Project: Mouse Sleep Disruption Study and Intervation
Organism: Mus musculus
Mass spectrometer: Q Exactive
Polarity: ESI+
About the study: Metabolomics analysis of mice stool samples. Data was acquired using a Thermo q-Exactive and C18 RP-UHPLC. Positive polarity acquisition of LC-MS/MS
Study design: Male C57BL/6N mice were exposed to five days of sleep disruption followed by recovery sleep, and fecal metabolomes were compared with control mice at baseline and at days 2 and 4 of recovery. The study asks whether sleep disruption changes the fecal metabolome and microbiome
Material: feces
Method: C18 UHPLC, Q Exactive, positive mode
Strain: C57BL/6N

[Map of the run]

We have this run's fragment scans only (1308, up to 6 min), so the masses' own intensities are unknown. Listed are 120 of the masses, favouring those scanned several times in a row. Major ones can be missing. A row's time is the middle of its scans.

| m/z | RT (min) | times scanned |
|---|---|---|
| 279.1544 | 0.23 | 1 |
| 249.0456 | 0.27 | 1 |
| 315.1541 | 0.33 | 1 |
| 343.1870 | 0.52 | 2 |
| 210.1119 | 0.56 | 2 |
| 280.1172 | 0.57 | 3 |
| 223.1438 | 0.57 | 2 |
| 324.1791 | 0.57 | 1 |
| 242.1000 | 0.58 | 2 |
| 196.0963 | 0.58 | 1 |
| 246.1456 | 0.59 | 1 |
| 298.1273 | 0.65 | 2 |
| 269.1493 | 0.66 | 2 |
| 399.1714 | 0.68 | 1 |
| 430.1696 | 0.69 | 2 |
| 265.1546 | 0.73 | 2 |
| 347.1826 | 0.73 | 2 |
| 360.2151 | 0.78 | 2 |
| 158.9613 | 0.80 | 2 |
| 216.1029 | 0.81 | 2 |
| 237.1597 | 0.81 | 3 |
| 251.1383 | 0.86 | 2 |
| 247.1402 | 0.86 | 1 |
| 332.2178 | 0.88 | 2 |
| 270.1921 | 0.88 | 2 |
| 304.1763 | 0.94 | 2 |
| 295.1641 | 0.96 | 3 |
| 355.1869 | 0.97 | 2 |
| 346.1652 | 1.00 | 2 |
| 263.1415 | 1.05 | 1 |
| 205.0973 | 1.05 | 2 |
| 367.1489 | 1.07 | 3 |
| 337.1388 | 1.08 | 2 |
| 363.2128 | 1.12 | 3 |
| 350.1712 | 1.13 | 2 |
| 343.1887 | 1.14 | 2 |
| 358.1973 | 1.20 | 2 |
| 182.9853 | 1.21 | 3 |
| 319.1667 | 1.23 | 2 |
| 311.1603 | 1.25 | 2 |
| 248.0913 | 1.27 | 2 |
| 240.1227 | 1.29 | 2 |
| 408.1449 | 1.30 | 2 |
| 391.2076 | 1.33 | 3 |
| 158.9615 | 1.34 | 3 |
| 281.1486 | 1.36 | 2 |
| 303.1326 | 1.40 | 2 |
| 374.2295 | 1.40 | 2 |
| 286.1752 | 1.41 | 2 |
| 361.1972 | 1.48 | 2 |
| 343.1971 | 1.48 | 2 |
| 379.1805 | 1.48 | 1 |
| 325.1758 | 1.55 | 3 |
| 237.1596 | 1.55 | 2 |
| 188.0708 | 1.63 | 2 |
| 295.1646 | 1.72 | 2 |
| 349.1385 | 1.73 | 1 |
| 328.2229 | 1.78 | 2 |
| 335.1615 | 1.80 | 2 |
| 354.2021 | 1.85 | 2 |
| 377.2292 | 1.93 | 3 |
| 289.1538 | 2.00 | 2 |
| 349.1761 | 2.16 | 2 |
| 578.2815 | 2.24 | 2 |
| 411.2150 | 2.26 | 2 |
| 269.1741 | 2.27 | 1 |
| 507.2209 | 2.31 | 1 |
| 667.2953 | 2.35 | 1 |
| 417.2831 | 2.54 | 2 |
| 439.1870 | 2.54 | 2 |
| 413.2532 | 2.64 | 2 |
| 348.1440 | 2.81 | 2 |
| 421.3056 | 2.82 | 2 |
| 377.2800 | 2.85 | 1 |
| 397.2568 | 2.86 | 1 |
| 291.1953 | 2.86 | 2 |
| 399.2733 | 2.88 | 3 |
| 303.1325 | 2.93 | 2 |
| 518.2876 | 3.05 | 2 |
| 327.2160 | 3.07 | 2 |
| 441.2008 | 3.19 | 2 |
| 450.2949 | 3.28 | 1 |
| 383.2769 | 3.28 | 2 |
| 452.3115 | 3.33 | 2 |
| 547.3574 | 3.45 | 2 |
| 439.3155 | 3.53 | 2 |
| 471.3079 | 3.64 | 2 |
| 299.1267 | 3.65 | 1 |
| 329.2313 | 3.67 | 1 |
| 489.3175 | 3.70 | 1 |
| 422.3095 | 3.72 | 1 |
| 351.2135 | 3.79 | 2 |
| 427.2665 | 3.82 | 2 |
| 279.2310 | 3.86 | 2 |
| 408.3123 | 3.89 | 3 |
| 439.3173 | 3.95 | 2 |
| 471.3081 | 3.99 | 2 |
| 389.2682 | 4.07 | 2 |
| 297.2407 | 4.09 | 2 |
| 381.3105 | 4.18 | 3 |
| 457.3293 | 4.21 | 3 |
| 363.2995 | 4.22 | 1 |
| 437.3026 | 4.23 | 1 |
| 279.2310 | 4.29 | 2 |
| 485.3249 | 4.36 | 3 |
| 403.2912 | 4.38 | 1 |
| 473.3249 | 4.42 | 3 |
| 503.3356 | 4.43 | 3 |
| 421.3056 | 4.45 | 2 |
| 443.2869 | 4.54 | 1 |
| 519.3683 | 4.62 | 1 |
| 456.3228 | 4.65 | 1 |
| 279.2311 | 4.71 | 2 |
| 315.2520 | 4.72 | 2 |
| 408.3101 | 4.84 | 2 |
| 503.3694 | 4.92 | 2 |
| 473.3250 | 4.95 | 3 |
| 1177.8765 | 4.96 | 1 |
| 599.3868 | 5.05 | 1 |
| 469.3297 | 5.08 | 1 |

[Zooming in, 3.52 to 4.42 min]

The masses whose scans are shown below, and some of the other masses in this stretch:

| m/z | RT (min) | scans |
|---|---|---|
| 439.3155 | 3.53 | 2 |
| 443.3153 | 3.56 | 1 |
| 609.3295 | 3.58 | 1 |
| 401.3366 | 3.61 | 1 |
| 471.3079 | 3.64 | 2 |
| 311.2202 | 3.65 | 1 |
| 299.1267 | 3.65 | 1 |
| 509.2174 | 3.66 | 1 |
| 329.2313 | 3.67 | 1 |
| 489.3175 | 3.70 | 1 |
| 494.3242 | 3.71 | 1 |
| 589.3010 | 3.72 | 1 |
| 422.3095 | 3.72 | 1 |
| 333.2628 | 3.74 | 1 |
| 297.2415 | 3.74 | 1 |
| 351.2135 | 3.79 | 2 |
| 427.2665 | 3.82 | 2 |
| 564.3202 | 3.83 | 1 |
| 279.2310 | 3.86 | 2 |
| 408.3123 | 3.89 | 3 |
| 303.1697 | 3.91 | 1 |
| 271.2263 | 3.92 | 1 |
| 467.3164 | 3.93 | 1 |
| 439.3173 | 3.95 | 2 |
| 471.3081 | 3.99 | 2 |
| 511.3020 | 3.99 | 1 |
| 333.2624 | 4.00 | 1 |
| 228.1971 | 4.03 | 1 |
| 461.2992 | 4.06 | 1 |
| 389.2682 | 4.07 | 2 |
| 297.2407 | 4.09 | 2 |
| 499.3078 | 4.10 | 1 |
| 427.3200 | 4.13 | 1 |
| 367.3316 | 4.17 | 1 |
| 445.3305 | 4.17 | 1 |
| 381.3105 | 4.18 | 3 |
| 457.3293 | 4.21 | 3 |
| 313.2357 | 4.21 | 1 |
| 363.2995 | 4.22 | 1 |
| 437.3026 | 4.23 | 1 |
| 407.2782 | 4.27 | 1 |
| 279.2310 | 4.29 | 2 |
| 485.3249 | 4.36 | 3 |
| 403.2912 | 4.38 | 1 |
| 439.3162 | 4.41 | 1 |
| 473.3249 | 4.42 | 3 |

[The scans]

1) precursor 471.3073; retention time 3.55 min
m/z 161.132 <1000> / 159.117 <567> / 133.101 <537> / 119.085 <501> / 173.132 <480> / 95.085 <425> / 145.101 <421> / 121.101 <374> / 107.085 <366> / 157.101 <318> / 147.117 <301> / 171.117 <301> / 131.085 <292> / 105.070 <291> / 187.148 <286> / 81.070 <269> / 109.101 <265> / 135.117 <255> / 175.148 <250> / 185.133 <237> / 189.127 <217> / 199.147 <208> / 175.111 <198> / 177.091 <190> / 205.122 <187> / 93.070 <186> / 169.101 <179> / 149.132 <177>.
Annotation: C29H43O5+; most likely C29H42O5 as [M+H]+. No structure assigned.
Assigned peaks: 81.070 = C6H9+; 93.070 = C7H9+; 95.085 = C7H11+; 105.070 = C8H9+; 107.085 = C8H11+; 109.101 = C8H13+; 119.085 = C9H11+; 121.101 = C9H13+; 131.085 = C10H11+; 133.101 = C10H13+; 135.117 = C10H15+; 145.101 = C11H13+; 147.117 = C11H15+; 149.132 = C11H17+; 157.101 = C12H13+; 159.117 = C12H15+; 161.132 = C12H17+; 169.101 = C13H13+; 171.117 = C13H15+; 173.132 = C13H17+; 175.111 = C12H15O+; 175.148 = C13H19+; 177.091 = C11H13O2+; 185.133 = C14H17+; 187.148 = C14H19+; 189.127 = C13H17O+; 199.147 = C15H19+; 205.122 = C13H17O2+

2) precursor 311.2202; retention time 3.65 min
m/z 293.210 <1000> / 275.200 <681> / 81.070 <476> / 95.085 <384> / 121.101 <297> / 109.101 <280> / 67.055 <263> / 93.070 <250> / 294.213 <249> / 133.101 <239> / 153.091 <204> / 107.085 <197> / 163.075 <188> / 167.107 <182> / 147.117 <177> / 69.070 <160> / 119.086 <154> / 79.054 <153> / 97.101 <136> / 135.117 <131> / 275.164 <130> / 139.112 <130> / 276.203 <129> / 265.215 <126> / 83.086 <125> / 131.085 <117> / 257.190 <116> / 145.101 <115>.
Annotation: Composition C18H31O4+; not identified further.
Assigned peaks: 67.055 = C5H7+; 69.070 = C5H9+; 79.054 = C6H7+; 81.070 = C6H9+; 83.086 = C6H11+; 93.070 = C7H9+; 95.085 = C7H11+; 97.101 = C7H13+; 107.085 = C8H11+; 109.101 = C8H13+; 119.086 = C9H11+; 121.101 = C9H13+; 131.085 = C10H11+; 133.101 = C10H13+; 135.117 = C10H15+; 139.112 = C9H15O+; 145.101 = C11H13+; 147.117 = C11H15+; 153.091 = C9H13O2+; 163.075 = C10H11O2+; 167.107 = C10H15O2+; 257.190 = C18H25O+; 265.215 = C17H29O2+; 275.200 = C18H27O2+; 293.210 = C18H29O3+

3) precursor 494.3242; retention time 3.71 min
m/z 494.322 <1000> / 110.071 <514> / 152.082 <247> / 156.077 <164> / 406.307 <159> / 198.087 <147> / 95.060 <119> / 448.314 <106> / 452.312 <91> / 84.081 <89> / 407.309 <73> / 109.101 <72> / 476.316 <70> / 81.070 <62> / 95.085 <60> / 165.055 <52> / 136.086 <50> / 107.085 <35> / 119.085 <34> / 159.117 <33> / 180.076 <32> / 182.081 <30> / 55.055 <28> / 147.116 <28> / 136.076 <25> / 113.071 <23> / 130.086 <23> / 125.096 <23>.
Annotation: C26H44N3O6+; most likely C26H43N3O6 as [M+H]+. No structure assigned. Likely class: Carboxylic acids and derivatives.
Assigned peaks: 55.055 = C4H7+; 81.070 = C6H9+; 84.081 = C5H10N+; 95.060 = C5H7N2+; 95.085 = C7H11+; 107.085 = C8H11+; 109.101 = C8H13+; 110.071 = C5H8N3+; 113.071 = C5H9N2O+; 119.085 = C9H11+; 125.096 = C8H13O+; 136.076 = C8H10NO+; 136.086 = C7H10N3+; 147.116 = C11H15+; 152.082 = C7H10N3O+; 156.077 = C6H10N3O2+; 159.117 = C12H15+; 165.055 = C9H9O3+; 180.076 = C8H10N3O2+; 182.081 = C9H12NO3+; 198.087 = C8H12N3O3+; 406.307 = C23H40N3O3+; 448.314 = C25H42N3O4+; 452.312 = C24H42N3O5+; 494.322 = C26H44N3O6+ (precursor)
Structure candidates for C26H43N3O6 [M+H]+, most likely first: CC(=O)N(C(=O)CCCCCCCCCCCCCCCCC(=O)O)C(Cc1cnc[nH]1)C(=O)O (in silico): 17%; other: 83%

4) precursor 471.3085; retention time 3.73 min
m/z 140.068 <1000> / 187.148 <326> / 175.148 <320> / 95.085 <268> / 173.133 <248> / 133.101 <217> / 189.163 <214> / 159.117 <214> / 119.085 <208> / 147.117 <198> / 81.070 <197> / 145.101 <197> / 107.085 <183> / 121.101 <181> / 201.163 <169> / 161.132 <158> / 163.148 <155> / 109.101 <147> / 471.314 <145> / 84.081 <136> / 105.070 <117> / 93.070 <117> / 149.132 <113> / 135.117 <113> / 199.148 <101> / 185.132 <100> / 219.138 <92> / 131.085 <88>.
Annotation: Precursor ion composition C23H36FN10+; no structure assigned.
Assigned peaks: 81.070 = C6H9+; 84.081 = C5H10N+; 93.070 = C7H9+; 95.085 = C7H11+; 105.070 = C8H9+; 107.085 = C8H11+; 109.101 = C8H13+; 119.085 = C9H11+; 121.101 = C9H13+; 131.085 = C10H11+; 133.101 = C10H13+; 135.117 = C10H15+; 145.101 = C11H13+; 147.117 = C11H15+; 149.132 = C11H17+; 159.117 = C12H15+; 161.132 = C12H17+; 163.148 = C12H19+; 173.133 = C13H17+; 175.148 = C13H19+; 185.132 = C14H17+; 187.148 = C14H19+; 189.163 = C14H21+; 199.148 = C15H19+; 201.163 = C15H21+; 471.314 = C23H36FN10+ (precursor)

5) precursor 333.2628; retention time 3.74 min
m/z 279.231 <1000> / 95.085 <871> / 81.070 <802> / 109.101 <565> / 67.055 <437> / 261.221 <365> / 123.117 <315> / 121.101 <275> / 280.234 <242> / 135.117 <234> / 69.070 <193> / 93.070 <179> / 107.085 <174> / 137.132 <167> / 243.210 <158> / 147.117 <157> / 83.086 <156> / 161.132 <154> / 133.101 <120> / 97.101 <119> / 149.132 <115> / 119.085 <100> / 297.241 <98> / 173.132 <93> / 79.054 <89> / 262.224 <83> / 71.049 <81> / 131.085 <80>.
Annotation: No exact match. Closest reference: 13,14-dihydro Prostaglandin F1-alpha, CCCCCC(O)CCC1C(O)CC(O)C1CCCCCCC(=O)O ([M+H]+ 359.2792), shifted by -26.0157 (-C2H2). Likely C18H36O5, observed as [M+H]+. Most simply C2H2 fewer, position undetermined. The link is tentative.
Assigned peaks: 67.055 = C5H7+; 69.070 = C5H9+; 79.054 = C6H7+; 81.070 = C6H9+; 83.086 = C6H11+; 93.070 = C7H9+; 95.085 = C7H11+; 97.101 = C7H13+; 107.085 = C8H11+; 109.101 = C8H13+; 119.085 = C9H11+; 121.101 = C9H13+; 123.117 = C9H15+; 131.085 = C10H11+; 133.101 = C10H13+; 135.117 = C10H15+; 137.132 = C10H17+; 147.117 = C11H15+; 149.132 = C11H17+; 161.132 = C12H17+; 173.132 = C13H17+; 243.210 = C18H27+; 261.221 = C18H29O+; 279.231 = C18H31O2+; 297.241 = C18H33O3+

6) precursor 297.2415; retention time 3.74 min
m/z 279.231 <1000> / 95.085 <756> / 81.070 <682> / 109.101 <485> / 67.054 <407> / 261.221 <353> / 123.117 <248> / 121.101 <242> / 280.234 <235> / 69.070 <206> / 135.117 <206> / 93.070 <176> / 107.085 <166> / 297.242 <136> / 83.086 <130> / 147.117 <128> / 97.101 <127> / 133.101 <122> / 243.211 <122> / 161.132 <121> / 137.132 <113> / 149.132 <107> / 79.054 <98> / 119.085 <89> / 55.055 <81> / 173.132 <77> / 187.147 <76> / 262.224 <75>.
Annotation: Comes out with scan 5, and together they fit one molecule, C18H36O5, as [M+H]+ there and [M+H-2H2O]+ here. So this ion is probably C18H33O3+.
Assigned peaks: 55.055 = C4H7+; 67.054 = C5H7+; 69.070 = C5H9+; 79.054 = C6H7+; 81.070 = C6H9+; 83.086 = C6H11+; 93.070 = C7H9+; 95.085 = C7H11+; 97.101 = C7H13+; 107.085 = C8H11+; 109.101 = C8H13+; 119.085 = C9H11+; 121.101 = C9H13+; 123.117 = C9H15+; 133.101 = C10H13+; 135.117 = C10H15+; 137.132 = C10H17+; 147.117 = C11H15+; 149.132 = C11H17+; 161.132 = C12H17+; 243.211 = C18H27+; 261.221 = C18H29O+; 279.231 = C18H31O2+; 297.242 = C18H33O3+ (precursor)

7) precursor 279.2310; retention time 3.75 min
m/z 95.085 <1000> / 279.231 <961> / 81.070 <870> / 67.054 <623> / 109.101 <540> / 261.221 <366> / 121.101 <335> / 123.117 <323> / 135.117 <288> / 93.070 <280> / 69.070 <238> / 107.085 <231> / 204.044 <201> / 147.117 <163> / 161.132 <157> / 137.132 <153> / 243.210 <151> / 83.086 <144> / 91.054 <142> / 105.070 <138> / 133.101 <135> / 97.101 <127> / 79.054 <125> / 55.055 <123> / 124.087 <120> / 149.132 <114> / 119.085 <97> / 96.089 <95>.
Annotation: Composition C18H31O2+; not identified further.
Assigned peaks: 55.055 = C4H7+; 67.054 = C5H7+; 69.070 = C5H9+; 79.054 = C6H7+; 81.070 = C6H9+; 83.086 = C6H11+; 91.054 = C7H7+; 93.070 = C7H9+; 95.085 = C7H11+; 97.101 = C7H13+; 105.070 = C8H9+; 107.085 = C8H11+; 109.101 = C8H13+; 119.085 = C9H11+; 121.101 = C9H13+; 123.117 = C9H15+; 133.101 = C10H13+; 135.117 = C10H15+; 137.132 = C10H17+; 147.117 = C11H15+; 149.132 = C11H17+; 161.132 = C12H17+; 243.210 = C18H27+; 261.221 = C18H29O+; 279.231 = C18H31O2+ (precursor)

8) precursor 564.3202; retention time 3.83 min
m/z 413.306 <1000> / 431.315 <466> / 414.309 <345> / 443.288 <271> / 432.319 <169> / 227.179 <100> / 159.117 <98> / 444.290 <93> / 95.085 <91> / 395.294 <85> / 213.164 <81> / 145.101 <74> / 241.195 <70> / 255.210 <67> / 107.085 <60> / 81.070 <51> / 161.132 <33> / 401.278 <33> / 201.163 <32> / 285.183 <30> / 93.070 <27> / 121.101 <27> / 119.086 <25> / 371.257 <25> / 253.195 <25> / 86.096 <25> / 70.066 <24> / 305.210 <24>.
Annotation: Composition C27H50NO9S+; not identified further. Likely class: Steroids and steroid derivatives.
Assigned peaks: 81.070 = C6H9+; 95.085 = C7H11+; 107.085 = C8H11+; 145.101 = C11H13+; 159.117 = C12H15+; 213.164 = C16H21+; 227.179 = C17H23+; 241.195 = C18H25+; 255.210 = C19H27+; 413.306 = C24H45O3S+; 443.288 = C23H41NO7+•

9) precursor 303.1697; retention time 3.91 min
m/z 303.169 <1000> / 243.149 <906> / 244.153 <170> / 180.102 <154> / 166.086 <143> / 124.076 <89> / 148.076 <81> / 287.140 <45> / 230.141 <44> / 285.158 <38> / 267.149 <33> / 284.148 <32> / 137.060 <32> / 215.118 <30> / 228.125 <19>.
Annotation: Composition C17H23N2O3+; not identified further.
Assigned peaks: 124.076 = C7H10NO+; 148.076 = C9H10NO+; 166.086 = C9H12NO2+; 180.102 = C10H14NO2+; 243.149 = C15H19N2O+; 287.140 = C16H19N2O3+; 303.169 = C17H23N2O3+ (precursor)

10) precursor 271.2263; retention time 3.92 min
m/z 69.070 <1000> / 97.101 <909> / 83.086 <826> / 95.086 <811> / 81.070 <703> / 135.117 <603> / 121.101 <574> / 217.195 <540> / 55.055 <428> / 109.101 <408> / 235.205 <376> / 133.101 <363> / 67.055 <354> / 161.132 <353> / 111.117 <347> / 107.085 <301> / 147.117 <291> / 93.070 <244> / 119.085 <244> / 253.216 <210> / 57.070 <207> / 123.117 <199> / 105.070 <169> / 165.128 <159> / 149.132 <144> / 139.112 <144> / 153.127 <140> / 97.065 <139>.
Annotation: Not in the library, but it fragments like 12-Hydroxy lauric acid (O=C(O)CCCCCCCCCCCO) offset by +54.0470 = +C4H6. That gives C16H30O3 ([M+H]+). Treat the relationship as a lead only.
Assigned peaks: 55.055 = C4H7+; 57.070 = C4H9+; 67.055 = C5H7+; 69.070 = C5H9+; 81.070 = C6H9+; 83.086 = C6H11+; 93.070 = C7H9+; 95.086 = C7H11+; 97.065 = C6H9O+; 97.101 = C7H13+; 107.085 = C8H11+; 109.101 = C8H13+; 111.117 = C8H15+; 121.101 = C9H13+; 123.117 = C9H15+; 133.101 = C10H13+; 135.117 = C10H15+; 139.112 = C9H15O+; 147.117 = C11H15+; 149.132 = C11H17+; 153.127 = C10H17O+; 217.195 = C16H25+; 235.205 = C16H27O+; 253.216 = C16H29O2+

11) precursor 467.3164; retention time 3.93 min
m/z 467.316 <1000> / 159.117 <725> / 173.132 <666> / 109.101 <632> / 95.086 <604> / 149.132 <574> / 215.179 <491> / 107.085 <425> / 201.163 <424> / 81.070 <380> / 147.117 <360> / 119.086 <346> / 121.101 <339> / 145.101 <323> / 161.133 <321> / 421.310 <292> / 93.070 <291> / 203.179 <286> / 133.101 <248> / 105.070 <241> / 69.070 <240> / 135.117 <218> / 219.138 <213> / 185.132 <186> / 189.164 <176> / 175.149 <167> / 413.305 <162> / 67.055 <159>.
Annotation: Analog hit: 3-O-acetyl-11-hydroxy-beta-boswellic acid | CC(=O)OC1CCC2(C)C(CCC3(C)C2C(O)C=C2C4C(C)C(C)CCC4(C)CCC23C)C1(C)C(=O)O | [M+H-H2O]+ | delta -30.0470 | -C2H6. Ion formula C30H43O4+. The formula is firmer than the structure.
Assigned peaks: 67.055 = C5H7+; 69.070 = C5H9+; 81.070 = C6H9+; 93.070 = C7H9+; 95.086 = C7H11+; 105.070 = C8H9+; 107.085 = C8H11+; 109.101 = C8H13+; 119.086 = C9H11+; 121.101 = C9H13+; 133.101 = C10H13+; 135.117 = C10H15+; 145.101 = C11H13+; 147.117 = C11H15+; 149.132 = C11H17+; 159.117 = C12H15+; 161.133 = C12H17+; 173.132 = C13H17+; 175.149 = C13H19+; 185.132 = C14H17+; 189.164 = C14H21+; 201.163 = C15H21+; 203.179 = C15H23+; 215.179 = C16H23+; 219.138 = C14H19O2+; 467.316 = C30H43O4+ (precursor)

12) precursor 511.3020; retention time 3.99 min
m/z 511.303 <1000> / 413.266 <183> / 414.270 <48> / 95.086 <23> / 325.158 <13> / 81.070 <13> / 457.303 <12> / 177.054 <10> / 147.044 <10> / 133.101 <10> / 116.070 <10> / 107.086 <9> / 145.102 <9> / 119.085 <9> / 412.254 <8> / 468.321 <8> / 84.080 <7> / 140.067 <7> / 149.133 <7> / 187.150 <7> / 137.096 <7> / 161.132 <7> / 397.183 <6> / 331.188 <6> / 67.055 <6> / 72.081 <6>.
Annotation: C29H44NaO6+; most likely C29H44O6 as [M+Na]+. No structure assigned.
Assigned peaks: 81.070 = C6H9+; 95.086 = C7H11+; 107.086 = C8H11+; 119.085 = C9H11+; 133.101 = C10H13+; 145.102 = C11H13+; 147.044 = C9H7O2+; 149.133 = C11H17+; 177.054 = C10H9O3+; 511.303 = C29H44NaO6+ (precursor)

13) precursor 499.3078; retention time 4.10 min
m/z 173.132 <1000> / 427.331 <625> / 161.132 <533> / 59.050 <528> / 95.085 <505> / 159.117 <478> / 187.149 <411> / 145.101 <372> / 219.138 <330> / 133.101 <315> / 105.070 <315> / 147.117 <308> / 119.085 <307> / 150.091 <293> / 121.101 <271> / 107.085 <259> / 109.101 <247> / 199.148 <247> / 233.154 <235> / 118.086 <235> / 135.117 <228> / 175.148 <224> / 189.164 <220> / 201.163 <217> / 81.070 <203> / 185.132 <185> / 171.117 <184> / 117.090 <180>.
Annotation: Composition C30H43O6+; not identified further.
Assigned peaks: 59.050 = C3H7O+; 81.070 = C6H9+; 95.085 = C7H11+; 105.070 = C8H9+; 107.085 = C8H11+; 109.101 = C8H13+; 117.090 = C6H13O2+; 119.085 = C9H11+; 121.101 = C9H13+; 133.101 = C10H13+; 135.117 = C10H15+; 145.101 = C11H13+; 147.117 = C11H15+; 159.117 = C12H15+; 161.132 = C12H17+; 171.117 = C13H15+; 173.132 = C13H17+; 175.148 = C13H19+; 185.132 = C14H17+; 187.149 = C14H19+; 189.164 = C14H21+; 199.148 = C15H19+; 201.163 = C15H21+; 219.138 = C14H19O2+; 233.154 = C15H21O2+

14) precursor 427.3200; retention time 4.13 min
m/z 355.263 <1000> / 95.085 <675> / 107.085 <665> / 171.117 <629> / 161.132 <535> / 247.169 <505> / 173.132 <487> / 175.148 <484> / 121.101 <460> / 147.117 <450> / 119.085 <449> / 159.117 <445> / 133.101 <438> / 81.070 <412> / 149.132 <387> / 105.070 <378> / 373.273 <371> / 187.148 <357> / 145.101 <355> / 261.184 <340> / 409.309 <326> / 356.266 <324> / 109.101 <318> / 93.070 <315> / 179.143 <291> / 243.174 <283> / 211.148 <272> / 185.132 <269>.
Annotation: Composition C28H43O3+; not identified further.
Assigned peaks: 81.070 = C6H9+; 93.070 = C7H9+; 95.085 = C7H11+; 105.070 = C8H9+; 107.085 = C8H11+; 109.101 = C8H13+; 119.085 = C9H11+; 121.101 = C9H13+; 133.101 = C10H13+; 145.101 = C11H13+; 147.117 = C11H15+; 149.132 = C11H17+; 159.117 = C12H15+; 161.132 = C12H17+; 171.117 = C13H15+; 173.132 = C13H17+; 175.148 = C13H19+; 179.143 = C12H19O+; 185.132 = C14H17+; 187.148 = C14H19+; 211.148 = C16H19+; 243.174 = C17H23O+; 247.169 = C16H23O2+; 261.184 = C17H25O2+; 355.263 = C24H35O2+; 373.273 = C24H37O3+; 409.309 = C28H41O2+

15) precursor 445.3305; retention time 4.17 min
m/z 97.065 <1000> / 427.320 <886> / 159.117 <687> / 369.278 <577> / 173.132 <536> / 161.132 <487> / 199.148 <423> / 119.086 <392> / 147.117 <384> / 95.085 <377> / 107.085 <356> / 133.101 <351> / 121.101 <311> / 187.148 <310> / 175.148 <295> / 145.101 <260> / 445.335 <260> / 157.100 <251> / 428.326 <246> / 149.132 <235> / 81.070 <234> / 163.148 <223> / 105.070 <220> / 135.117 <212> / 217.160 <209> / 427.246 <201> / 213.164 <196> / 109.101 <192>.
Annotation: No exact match. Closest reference: 9-acetyl-17-hydroxy-10,14-dimethyl-20-oxahexacyclo[11.9.0.0<2,10>.0<4,9>.0<14, 19>.0<19,21>]docosane, CC(=O)C12CCCCC1CC1C3CC4OC45CC(O)CCC5(C)C3CCC12C ([M+H]+ 387.2894), shifted by +58.0419 (+C3H6O). So [M+H]+ of C28H44O4. The formula is firmer than the structure.
Assigned peaks: 81.070 = C6H9+; 95.085 = C7H11+; 105.070 = C8H9+; 107.085 = C8H11+; 109.101 = C8H13+; 119.086 = C9H11+; 121.101 = C9H13+; 133.101 = C10H13+; 135.117 = C10H15+; 145.101 = C11H13+; 147.117 = C11H15+; 149.132 = C11H17+; 157.100 = C12H13+; 159.117 = C12H15+; 161.132 = C12H17+; 173.132 = C13H17+; 175.148 = C13H19+; 187.148 = C14H19+; 199.148 = C15H19+; 213.164 = C16H21+; 217.160 = C15H21O+; 369.278 = C25H37O2+; 427.320 = C28H43O3+; 445.335 = C28H45O4+ (precursor)

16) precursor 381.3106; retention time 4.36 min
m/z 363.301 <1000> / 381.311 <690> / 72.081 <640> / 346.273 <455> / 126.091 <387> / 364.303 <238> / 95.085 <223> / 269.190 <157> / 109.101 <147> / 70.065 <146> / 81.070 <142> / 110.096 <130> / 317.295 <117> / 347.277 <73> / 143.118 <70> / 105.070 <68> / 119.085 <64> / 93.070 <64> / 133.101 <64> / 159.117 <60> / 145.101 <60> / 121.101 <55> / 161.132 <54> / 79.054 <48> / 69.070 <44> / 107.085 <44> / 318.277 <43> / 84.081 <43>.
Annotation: Composition C22H41N2O3+; not identified further.
Assigned peaks: 69.070 = C5H9+; 70.065 = C4H8N+; 72.081 = C4H10N+; 79.054 = C6H7+; 81.070 = C6H9+; 84.081 = C5H10N+; 93.070 = C7H9+; 95.085 = C7H11+; 105.070 = C8H9+; 107.085 = C8H11+; 109.101 = C8H13+; 110.096 = C7H12N+; 119.085 = C9H11+; 121.101 = C9H13+; 126.091 = C7H12NO+; 133.101 = C10H13+; 143.118 = C7H15N2O+; 145.101 = C11H13+; 159.117 = C12H15+; 161.132 = C12H17+; 317.295 = C21H37N2+; 346.273 = C22H36NO2+; 363.301 = C22H39N2O2+; 381.311 = C22H41N2O3+ (precursor)

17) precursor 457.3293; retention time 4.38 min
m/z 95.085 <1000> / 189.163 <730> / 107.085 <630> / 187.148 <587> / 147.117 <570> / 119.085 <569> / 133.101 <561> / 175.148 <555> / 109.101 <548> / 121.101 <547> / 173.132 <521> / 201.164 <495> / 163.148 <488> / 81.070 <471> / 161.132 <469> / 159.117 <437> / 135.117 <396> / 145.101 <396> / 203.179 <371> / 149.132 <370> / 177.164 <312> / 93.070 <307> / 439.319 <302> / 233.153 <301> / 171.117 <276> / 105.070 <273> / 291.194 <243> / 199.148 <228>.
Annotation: Level 3: related to the [M+H-H2O]+ ion of Asiatic Acid, CC1CCC2(C(=O)O)CCC3(C)C(=CCC4C5(C)CC(O)C(O)C(C)(CO)C5CCC43C)C2C1C, with -CH2 (-14.0157 Da). Ion formula C29H45O4+. The scaffold is a hypothesis.
Assigned peaks: 81.070 = C6H9+; 93.070 = C7H9+; 95.085 = C7H11+; 105.070 = C8H9+; 107.085 = C8H11+; 109.101 = C8H13+; 119.085 = C9H11+; 121.101 = C9H13+; 133.101 = C10H13+; 135.117 = C10H15+; 145.101 = C11H13+; 147.117 = C11H15+; 149.132 = C11H17+; 159.117 = C12H15+; 161.132 = C12H17+; 163.148 = C12H19+; 171.117 = C13H15+; 173.132 = C13H17+; 175.148 = C13H19+; 177.164 = C13H21+; 187.148 = C14H19+; 189.163 = C14H21+; 199.148 = C15H19+; 201.164 = C15H21+; 203.179 = C15H23+; 233.153 = C15H21O2+; 439.319 = C29H43O3+

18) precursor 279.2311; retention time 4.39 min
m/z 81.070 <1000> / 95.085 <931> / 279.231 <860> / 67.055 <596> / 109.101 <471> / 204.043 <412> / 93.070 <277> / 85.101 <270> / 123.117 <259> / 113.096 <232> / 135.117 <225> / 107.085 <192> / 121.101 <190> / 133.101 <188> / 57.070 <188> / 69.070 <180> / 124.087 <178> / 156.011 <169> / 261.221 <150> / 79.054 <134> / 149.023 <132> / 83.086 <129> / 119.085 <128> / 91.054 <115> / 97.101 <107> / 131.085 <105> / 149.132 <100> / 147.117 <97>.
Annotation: Composition C18H31O2+; not identified further. Likely class: Fatty Acyls.
Assigned peaks: 57.070 = C4H9+; 67.055 = C5H7+; 69.070 = C5H9+; 79.054 = C6H7+; 81.070 = C6H9+; 83.086 = C6H11+; 85.101 = C6H13+; 91.054 = C7H7+; 93.070 = C7H9+; 95.085 = C7H11+; 97.101 = C7H13+; 107.085 = C8H11+; 109.101 = C8H13+; 113.096 = C7H13O+; 119.085 = C9H11+; 121.101 = C9H13+; 123.117 = C9H15+; 131.085 = C10H11+; 133.101 = C10H13+; 135.117 = C10H15+; 147.117 = C11H15+; 149.132 = C11H17+; 261.221 = C18H29O+; 279.231 = C18H31O2+ (precursor)

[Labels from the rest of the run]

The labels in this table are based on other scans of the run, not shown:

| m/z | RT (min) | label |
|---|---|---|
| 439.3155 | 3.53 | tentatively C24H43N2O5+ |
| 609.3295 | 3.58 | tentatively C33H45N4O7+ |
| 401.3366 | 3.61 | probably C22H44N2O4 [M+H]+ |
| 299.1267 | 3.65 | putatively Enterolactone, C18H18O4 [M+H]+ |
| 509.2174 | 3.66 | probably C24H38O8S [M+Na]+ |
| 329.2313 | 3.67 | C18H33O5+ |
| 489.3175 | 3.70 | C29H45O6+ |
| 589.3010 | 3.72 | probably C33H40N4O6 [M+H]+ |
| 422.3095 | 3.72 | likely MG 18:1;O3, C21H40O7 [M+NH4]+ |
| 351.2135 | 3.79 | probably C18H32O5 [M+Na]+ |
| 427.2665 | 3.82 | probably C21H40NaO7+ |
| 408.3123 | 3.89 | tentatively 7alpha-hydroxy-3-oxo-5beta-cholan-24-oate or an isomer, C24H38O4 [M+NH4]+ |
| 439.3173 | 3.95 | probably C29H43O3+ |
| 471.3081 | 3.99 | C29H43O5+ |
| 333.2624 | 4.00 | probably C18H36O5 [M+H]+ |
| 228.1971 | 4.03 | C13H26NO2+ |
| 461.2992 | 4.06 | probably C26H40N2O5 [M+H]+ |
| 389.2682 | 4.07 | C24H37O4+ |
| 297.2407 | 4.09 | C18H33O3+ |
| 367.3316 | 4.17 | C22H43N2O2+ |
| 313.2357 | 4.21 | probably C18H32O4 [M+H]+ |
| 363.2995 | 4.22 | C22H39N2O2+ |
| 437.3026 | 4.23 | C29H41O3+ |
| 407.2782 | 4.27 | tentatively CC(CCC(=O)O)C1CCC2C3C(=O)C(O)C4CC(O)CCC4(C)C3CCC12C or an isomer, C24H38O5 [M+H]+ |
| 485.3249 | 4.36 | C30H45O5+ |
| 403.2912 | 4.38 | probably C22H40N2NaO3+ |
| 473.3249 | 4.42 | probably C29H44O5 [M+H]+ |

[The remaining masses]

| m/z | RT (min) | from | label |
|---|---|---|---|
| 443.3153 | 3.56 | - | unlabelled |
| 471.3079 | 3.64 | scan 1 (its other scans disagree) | probably C29H42O5 [M+H]+ |
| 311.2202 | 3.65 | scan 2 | C18H31O4+ |
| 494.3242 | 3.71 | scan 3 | probably C26H43N3O6 [M+H]+ |
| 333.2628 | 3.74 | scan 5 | probably C18H36O5 [M+H]+ |
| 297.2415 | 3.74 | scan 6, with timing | probably [M+H-2H2O]+ of the molecule that gives 333.2628 (C18H36O5) |
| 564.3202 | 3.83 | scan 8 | C27H50NO9S+ |
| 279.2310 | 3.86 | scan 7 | C18H31O2+ |
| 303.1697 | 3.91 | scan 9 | C17H23N2O3+ |
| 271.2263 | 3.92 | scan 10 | probably C16H30O3 [M+H]+ |
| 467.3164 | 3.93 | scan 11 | C30H43O4+ |
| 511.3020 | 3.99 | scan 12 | probably C29H44O6 [M+Na]+ |
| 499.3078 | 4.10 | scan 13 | C30H43O6+ |
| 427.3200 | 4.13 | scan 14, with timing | probably [M+H-H2O]+ of the molecule that gives 445.3305 (C28H44O4) |
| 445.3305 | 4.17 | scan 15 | probably C28H44O4 [M+H]+ |
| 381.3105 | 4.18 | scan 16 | C22H41N2O3+ |
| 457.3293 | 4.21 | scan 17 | C29H45O4+ |
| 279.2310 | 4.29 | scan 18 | C18H31O2+ |
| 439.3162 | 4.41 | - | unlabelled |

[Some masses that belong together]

- At 3.74 min, 2 masses probably come from one molecule, C18H36O5: 333.2628 [M+H]+ and 297.2415 [M+H-2H2O]+.
- At 4.17 min, 2 masses probably come from one molecule, C28H44O4: 445.3305 [M+H]+ and 427.3200 [M+H-H2O]+.